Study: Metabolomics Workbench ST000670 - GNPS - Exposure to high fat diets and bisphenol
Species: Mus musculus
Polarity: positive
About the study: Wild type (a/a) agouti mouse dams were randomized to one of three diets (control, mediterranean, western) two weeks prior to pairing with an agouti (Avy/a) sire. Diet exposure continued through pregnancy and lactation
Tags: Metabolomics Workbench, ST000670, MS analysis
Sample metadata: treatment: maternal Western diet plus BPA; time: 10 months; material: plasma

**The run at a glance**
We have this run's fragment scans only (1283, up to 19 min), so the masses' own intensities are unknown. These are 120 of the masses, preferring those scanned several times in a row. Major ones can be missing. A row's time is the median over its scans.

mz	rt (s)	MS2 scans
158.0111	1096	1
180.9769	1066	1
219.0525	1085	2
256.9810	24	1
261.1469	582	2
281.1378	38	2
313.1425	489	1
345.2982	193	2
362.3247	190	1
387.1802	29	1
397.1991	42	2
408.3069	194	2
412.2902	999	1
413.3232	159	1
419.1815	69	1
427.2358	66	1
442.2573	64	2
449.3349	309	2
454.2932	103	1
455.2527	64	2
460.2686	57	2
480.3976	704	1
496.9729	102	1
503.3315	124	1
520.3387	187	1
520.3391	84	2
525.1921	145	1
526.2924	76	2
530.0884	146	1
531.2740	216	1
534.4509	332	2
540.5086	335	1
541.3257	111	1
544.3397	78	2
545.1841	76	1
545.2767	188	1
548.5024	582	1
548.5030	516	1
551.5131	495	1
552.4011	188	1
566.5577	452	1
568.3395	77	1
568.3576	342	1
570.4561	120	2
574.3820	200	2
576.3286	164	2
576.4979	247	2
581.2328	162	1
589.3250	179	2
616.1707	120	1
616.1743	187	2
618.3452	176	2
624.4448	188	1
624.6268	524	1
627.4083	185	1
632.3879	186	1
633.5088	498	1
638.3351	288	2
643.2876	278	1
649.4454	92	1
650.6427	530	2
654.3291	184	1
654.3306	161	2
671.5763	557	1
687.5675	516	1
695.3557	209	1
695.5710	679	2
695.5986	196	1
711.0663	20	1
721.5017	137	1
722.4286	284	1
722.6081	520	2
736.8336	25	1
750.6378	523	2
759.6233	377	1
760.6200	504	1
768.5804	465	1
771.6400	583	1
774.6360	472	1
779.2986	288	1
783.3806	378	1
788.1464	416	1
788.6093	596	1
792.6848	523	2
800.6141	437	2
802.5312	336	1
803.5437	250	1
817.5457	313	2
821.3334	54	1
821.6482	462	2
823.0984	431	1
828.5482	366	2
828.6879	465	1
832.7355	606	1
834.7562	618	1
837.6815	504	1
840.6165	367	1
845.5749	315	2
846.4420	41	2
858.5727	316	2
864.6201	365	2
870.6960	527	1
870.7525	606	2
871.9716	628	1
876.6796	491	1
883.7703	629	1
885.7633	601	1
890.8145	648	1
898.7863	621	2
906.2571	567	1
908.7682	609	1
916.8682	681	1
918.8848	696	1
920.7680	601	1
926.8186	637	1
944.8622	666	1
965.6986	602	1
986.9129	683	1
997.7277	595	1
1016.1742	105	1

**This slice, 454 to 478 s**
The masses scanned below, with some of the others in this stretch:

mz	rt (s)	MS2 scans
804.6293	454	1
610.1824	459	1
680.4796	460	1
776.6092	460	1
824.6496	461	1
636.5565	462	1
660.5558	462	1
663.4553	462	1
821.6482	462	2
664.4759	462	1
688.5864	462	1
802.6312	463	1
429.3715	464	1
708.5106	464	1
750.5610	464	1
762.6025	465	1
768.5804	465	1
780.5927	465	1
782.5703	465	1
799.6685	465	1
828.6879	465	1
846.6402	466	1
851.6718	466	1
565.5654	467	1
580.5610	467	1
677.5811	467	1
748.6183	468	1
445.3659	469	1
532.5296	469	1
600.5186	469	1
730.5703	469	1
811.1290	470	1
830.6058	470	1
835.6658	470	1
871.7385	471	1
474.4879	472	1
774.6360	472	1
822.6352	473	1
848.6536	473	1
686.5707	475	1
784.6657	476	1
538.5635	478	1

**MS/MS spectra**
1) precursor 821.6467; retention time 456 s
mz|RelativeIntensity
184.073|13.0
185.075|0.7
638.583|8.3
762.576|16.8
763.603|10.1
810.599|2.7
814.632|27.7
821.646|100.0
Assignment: Ion formula probably C46H91N2NaO6P+. This ion alone may not settle the call. Confidence 0.78.
Peaks: 821.646 precursor; 763.603 C43H85N2NaO5P+; 762.576 C43H82NNaO6P+

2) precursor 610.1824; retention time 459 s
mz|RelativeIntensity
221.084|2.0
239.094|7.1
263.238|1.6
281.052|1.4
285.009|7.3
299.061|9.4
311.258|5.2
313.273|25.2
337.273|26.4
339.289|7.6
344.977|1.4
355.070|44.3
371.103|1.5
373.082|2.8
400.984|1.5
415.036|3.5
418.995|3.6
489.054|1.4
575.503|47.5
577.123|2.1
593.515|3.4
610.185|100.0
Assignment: Reads as siloxane background ion. Confidence 0.95.

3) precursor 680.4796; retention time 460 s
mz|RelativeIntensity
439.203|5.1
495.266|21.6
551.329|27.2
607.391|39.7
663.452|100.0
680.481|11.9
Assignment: [M+NH4]+ of C42H63O4P, probably Tris(2,4-di-tert-butylphenyl)phosphate, CC(C)(C)c1ccc(OP(=O)(Oc2ccc(C(C)(C)C)cc2C(C)(C)C)Oc2ccc(C(C)(C)C)cc2C(C)(C)C)c(C(C)(C)C)c1. Confidence 0.73. Class: Organic phosphoric acids and derivatives.
Peaks: 680.481 precursor; 663.452 C42H64O4P+; 607.391 C38H56O4P+; 551.329 C34H48O4P+; 495.266 C30H40O4P+; 439.203 C26H32O4P+
Possible structures for C42H63O4P [M+NH4]+ (probability): 0.73 Tris(2,4-di-tert-butylphenyl)phosphate, CC(C)(C)c1ccc(OP(=O)(Oc2ccc(C(C)(C)C)cc2C(C)(C)C)Oc2ccc(C(C)(C)C)cc2C(C)(C)C)c(C(C)(C)C)c1; 0.04 tris(3,5-ditert-butylphenyl) phosphate, CC(C)(C)c1cc(OP(=O)(Oc2cc(C(C)(C)C)cc(C(C)(C)C)c2)Oc2cc(C(C)(C)C)cc(C(C)(C)C)c2)cc(C(C)(C)C)c1; 0.23 other

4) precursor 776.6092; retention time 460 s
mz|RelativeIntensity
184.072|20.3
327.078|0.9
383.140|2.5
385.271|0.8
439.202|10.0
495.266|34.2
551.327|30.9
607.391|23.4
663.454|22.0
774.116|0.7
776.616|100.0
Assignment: Ion formula probably C43H87NO8P+.

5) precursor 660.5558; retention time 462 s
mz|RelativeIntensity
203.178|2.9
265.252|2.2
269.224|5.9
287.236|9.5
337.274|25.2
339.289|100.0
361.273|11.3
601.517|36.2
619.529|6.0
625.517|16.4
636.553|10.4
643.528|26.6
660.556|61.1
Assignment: [M+NH4]+ of DG 18:1_20:4, C41H70O5 (rule-based lipid annotation).
Peaks: 660.556 precursor; 643.528 C41H71O5+; 625.517 C41H69O4+; 619.529 C39H71O5+; 601.517 C39H69O4+; 361.273 C23H37O3+; 339.289 C21H39O3+; 337.274 C21H37O3+; 287.236 C20H31O+; 269.224 C20H29+

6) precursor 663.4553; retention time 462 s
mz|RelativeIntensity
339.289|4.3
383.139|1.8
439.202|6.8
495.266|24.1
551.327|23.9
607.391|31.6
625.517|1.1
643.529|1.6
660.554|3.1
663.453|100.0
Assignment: Elutes with scan 3, and the two masses fit one molecule, C42H63O4P, as [M+NH4]+ there and [M+H]+ here. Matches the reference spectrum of Tris(2,4-di-tert-butylphenyl)phosphate. Formula C42H63O4P, ion [M+H]+, structure CC(C)(C)c1ccc(OP(=O)(Oc2ccc(C(C)(C)C)cc2C(C)(C)C)Oc2ccc(C(C)(C)C)cc2C(C)(C)C)c(C(C)(C)C)c1.
Peaks: 663.453 precursor; 607.391 C38H56O4P+; 551.327 C34H48O4P+; 495.266 C30H40O4P+; 439.202 C26H32O4P+; 383.139 C22H24O4P+

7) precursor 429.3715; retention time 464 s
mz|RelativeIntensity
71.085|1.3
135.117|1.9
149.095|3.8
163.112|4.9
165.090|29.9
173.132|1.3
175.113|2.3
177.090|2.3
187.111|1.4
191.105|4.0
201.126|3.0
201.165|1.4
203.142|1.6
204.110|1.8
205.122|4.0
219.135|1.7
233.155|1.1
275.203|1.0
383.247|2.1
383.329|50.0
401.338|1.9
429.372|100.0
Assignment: Ion formula C29H49O2+; adduct and structure open. A better scan would help confirm this. Confidence 0.96.
Peaks: 429.372 precursor; 383.329 C27H43O+; 205.122 C13H17O2+; 201.126 C14H17O+; 191.105 C12H15O2+; 177.090 C11H13O2+; 165.090 C10H13O2+; 163.112 C11H15O+; 149.095 C10H13O+
Possible structures for C29H48O2 [M+H]+ (probability): 0.23 Cc1c(C)c2c(c(C)c1O)CCC(C)(C=CCC(C)CCCC(C)CCCC(C)C)O2; 0.77 other

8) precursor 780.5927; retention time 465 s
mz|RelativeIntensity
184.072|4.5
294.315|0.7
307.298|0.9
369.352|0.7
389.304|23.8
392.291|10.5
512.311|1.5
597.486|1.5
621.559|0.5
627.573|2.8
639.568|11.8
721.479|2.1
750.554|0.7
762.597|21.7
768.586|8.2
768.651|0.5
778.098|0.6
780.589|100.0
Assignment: Ion formula C45H83NO7P+; adduct and structure open. Confidence 0.98.
Peaks: 780.589 precursor; 639.568 C43H75O3+; 627.573 C42H75O3+; 512.311 C27H47NO6P+; 389.304 C25H41O3+; 184.072 C5H15NO4P+

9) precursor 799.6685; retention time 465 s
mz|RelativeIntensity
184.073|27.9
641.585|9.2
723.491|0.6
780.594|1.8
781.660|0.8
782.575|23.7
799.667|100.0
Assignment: sphingomyelin; SM 41:2;O2; C46H91N2O6P; [M+H]+. Sum composition; the individual chains are not resolved.
Peaks: 799.667 precursor; 184.073 C5H15NO4P+

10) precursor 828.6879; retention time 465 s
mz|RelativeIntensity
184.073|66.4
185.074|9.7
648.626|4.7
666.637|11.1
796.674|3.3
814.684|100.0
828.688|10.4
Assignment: [M+H]+ of PC O-40:2, C48H94NO7P (rule-based lipid annotation).
Peaks: 828.688 precursor; 666.637 C42H84NO4+; 648.626 C42H82NO3+; 184.073 C5H15NO4P+

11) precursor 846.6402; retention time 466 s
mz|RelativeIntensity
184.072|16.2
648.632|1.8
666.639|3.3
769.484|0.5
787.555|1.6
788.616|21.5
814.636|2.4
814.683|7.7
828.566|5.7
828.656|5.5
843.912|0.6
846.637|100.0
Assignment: Ion formula probably C48H90NNaO7P+. A better scan would help confirm this.

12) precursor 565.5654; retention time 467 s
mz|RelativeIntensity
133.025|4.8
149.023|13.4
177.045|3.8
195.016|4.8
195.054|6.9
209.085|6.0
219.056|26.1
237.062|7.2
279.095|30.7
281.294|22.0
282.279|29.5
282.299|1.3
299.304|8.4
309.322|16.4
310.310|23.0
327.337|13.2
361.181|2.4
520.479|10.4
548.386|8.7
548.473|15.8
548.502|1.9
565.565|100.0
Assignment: Ion formula probably C36H73N2O2+. A better scan would help confirm this.

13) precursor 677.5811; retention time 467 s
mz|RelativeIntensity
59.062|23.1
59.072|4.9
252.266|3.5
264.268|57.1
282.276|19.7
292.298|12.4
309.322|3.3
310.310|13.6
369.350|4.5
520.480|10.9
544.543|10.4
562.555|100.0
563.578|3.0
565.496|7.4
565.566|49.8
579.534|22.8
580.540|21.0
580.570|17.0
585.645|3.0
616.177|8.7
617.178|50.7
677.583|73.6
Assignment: Likely CCCCCCCCCCCCCC=CC(O)C(CNC1C=C(CO)C(O)C(O)C1O)NC(=O)CCCCCCCCCCCCCCC or a close isomer (C41H78N2O6, [M+H-H2O]+). Confidence 0.70.
Peaks: 677.583 precursor; 580.570 C40H72N2+•; 579.534 C37H71O4+; 565.566 C36H73N2O2+; 562.555 C37H72NO2+; 544.543 C37H70NO+; 369.350 C27H45+; 310.310 C20H40NO+; 292.298 C20H38N+; 264.268 C18H34N+

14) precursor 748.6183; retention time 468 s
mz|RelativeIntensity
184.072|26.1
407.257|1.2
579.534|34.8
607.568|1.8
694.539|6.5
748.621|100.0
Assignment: Lipid: PC O-34:0 (C42H86NO7P, [M+H]+). Only the total of carbons and double bonds is known.
Peaks: 748.621 precursor; 607.568 C39H75O4+; 579.534 C37H71O4+; 184.072 C5H15NO4P+

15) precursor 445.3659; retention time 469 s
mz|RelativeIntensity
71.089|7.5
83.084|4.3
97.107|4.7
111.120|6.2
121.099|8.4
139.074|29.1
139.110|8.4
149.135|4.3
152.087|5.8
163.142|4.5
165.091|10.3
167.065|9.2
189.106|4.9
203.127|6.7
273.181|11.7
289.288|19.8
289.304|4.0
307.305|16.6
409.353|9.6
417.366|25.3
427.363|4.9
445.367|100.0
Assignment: Ion formula probably C29H49O3+. The call may need more than this one scan.

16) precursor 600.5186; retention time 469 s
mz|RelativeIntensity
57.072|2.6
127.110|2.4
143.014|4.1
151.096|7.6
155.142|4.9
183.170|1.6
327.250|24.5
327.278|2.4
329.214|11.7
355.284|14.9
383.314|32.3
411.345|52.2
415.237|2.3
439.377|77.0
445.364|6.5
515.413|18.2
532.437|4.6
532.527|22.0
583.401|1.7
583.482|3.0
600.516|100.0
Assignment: Ion formula C35H70NO6+; adduct and structure open. Confidence 1.00.
Peaks: 600.516 precursor; 439.377 C27H51O4+; 411.345 C25H47O4+; 383.314 C23H43O4+; 355.284 C21H39O4+; 327.250 C19H35O4+; 155.142 C10H19O+; 151.096 C6H15O4+

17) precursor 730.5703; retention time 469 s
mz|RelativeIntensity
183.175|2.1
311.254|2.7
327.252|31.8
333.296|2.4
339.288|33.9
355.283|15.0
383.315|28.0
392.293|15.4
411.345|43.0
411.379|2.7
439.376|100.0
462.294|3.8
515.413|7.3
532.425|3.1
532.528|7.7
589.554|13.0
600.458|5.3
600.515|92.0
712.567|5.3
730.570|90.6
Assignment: Ion formula probably C41H81NO7P+. A better scan would help confirm this. Confidence 0.68.
Peaks: 730.570 precursor; 589.554 C39H73O3+; 439.376 C27H51O4+; 411.345 C25H47O4+; 383.315 C23H43O4+; 355.283 C21H39O4+; 339.288 C21H39O3+; 327.252 C19H35O4+

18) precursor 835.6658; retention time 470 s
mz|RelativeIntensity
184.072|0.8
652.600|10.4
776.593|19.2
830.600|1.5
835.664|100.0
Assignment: Lipid SM 42:2;O2 (C47H93N2O6P, [M+Na]+); chains and positions are not fixed. Confidence 0.95.
Peaks: 835.664 precursor; 776.593 C44H84NNaO6P+

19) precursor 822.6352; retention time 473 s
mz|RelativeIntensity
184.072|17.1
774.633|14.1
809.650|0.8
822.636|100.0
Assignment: Likely formula C48H88NO7P ([M+H]+, ion C48H89NO7P+). Confidence 0.78.
Peaks: 822.636 precursor; 184.072 C5H15NO4P+

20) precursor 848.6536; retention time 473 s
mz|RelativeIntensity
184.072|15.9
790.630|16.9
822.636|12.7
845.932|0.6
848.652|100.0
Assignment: Ion formula probably C50H91NO7P+. Confidence 0.66.
Peaks: 848.652 precursor; 822.636 C48H89NO7P+; 184.072 C5H15NO4P+

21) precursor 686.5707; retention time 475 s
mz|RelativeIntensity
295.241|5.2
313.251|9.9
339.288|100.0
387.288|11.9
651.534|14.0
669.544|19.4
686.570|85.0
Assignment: DG 18:1_22:5, C43H72O5, [M+NH4]+; diacylglycerol by its class-specific fragments.
Peaks: 686.570 precursor; 669.544 C43H73O5+; 651.534 C43H71O4+; 387.288 C25H39O3+; 339.288 C21H39O3+; 313.251 C22H33O+; 295.241 C22H31+

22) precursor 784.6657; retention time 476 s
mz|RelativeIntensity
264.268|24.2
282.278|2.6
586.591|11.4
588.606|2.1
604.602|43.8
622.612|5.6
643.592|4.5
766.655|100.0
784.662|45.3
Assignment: Likely formula C46H89NO8 ([M+H]+, ion C46H90NO8+). Confidence 1.00. Class: Sphingolipids.
Peaks: 784.662 precursor; 766.655 C46H88NO7+; 622.612 C40H80NO3+; 604.602 C40H78NO2+; 586.591 C40H76NO+; 264.268 C18H34N+

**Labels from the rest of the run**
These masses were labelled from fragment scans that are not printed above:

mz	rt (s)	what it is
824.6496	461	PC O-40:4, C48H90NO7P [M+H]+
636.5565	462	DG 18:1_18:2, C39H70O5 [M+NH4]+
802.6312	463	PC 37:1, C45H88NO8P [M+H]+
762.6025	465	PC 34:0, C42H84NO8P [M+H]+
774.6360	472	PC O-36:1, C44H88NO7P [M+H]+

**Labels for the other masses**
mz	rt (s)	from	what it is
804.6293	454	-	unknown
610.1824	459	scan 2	probably a siloxane background ion
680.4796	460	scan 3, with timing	probably [M+NH4]+ of the molecule that gives 663.4553 (putatively Tris(2,4-di-tert-butylphenyl)phosphate), usually a lab contaminant
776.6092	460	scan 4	tentatively C43H87NO8P+
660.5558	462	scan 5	DG 18:1_20:4, C41H70O5 [M+NH4]+
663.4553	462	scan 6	putatively Tris(2,4-di-tert-butylphenyl)phosphate, C42H63O4P [M+H]+, usually a lab contaminant
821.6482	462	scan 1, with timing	probably [M+Na]+ of the molecule that gives 799.6685 (SM 41:2;O2)
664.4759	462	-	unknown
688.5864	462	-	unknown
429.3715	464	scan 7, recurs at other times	probably C29H49O2+ (perhaps background, or a peak's tail)
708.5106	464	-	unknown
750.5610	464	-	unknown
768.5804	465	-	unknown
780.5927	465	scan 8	C45H83NO7P+
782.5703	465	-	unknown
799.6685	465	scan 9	SM 41:2;O2, C46H91N2O6P [M+H]+
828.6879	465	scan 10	PC O-40:2, C48H94NO7P [M+H]+
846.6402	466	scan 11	tentatively C48H90NNaO7P+
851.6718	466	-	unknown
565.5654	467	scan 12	tentatively C36H73N2O2+
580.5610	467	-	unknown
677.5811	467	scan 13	likely CCCCCCCCCCCCCC=CC(O)C(CNC1C=C(CO)C(O)C(O)C1O)NC(=O)CCCCCCCCCCCCCCC or an isomer, C41H78N2O6 [M+H-H2O]+
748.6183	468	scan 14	PC O-34:0, C42H86NO7P [M+H]+
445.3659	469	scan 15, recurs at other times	tentatively C29H49O3+ (perhaps background, or a peak's tail)
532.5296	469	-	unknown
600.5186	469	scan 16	C35H70NO6+
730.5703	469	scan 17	tentatively C41H81NO7P+
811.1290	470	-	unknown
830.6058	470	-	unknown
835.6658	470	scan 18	SM 42:2;O2, C47H93N2O6P [M+Na]+
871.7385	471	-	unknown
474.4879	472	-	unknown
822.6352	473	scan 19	probably C48H88NO7P [M+H]+
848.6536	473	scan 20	tentatively C50H91NO7P+
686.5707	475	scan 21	DG 18:1_22:5, C43H72O5 [M+NH4]+
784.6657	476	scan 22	probably C46H89NO8 [M+H]+
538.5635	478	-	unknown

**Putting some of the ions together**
- At 462 s, 2 masses probably come from one molecule, putatively Tris(2,4-di-tert-butylphenyl)phosphate (C42H63O4P), usually a lab contaminant: 663.4553 [M+H]+ and 680.4796 [M+NH4]+.
- At 465 s, 2 masses probably come from one molecule, SM 41:2;O2 (C46H91N2O6P): 799.6685 [M+H]+ and 821.6482 [M+Na]+.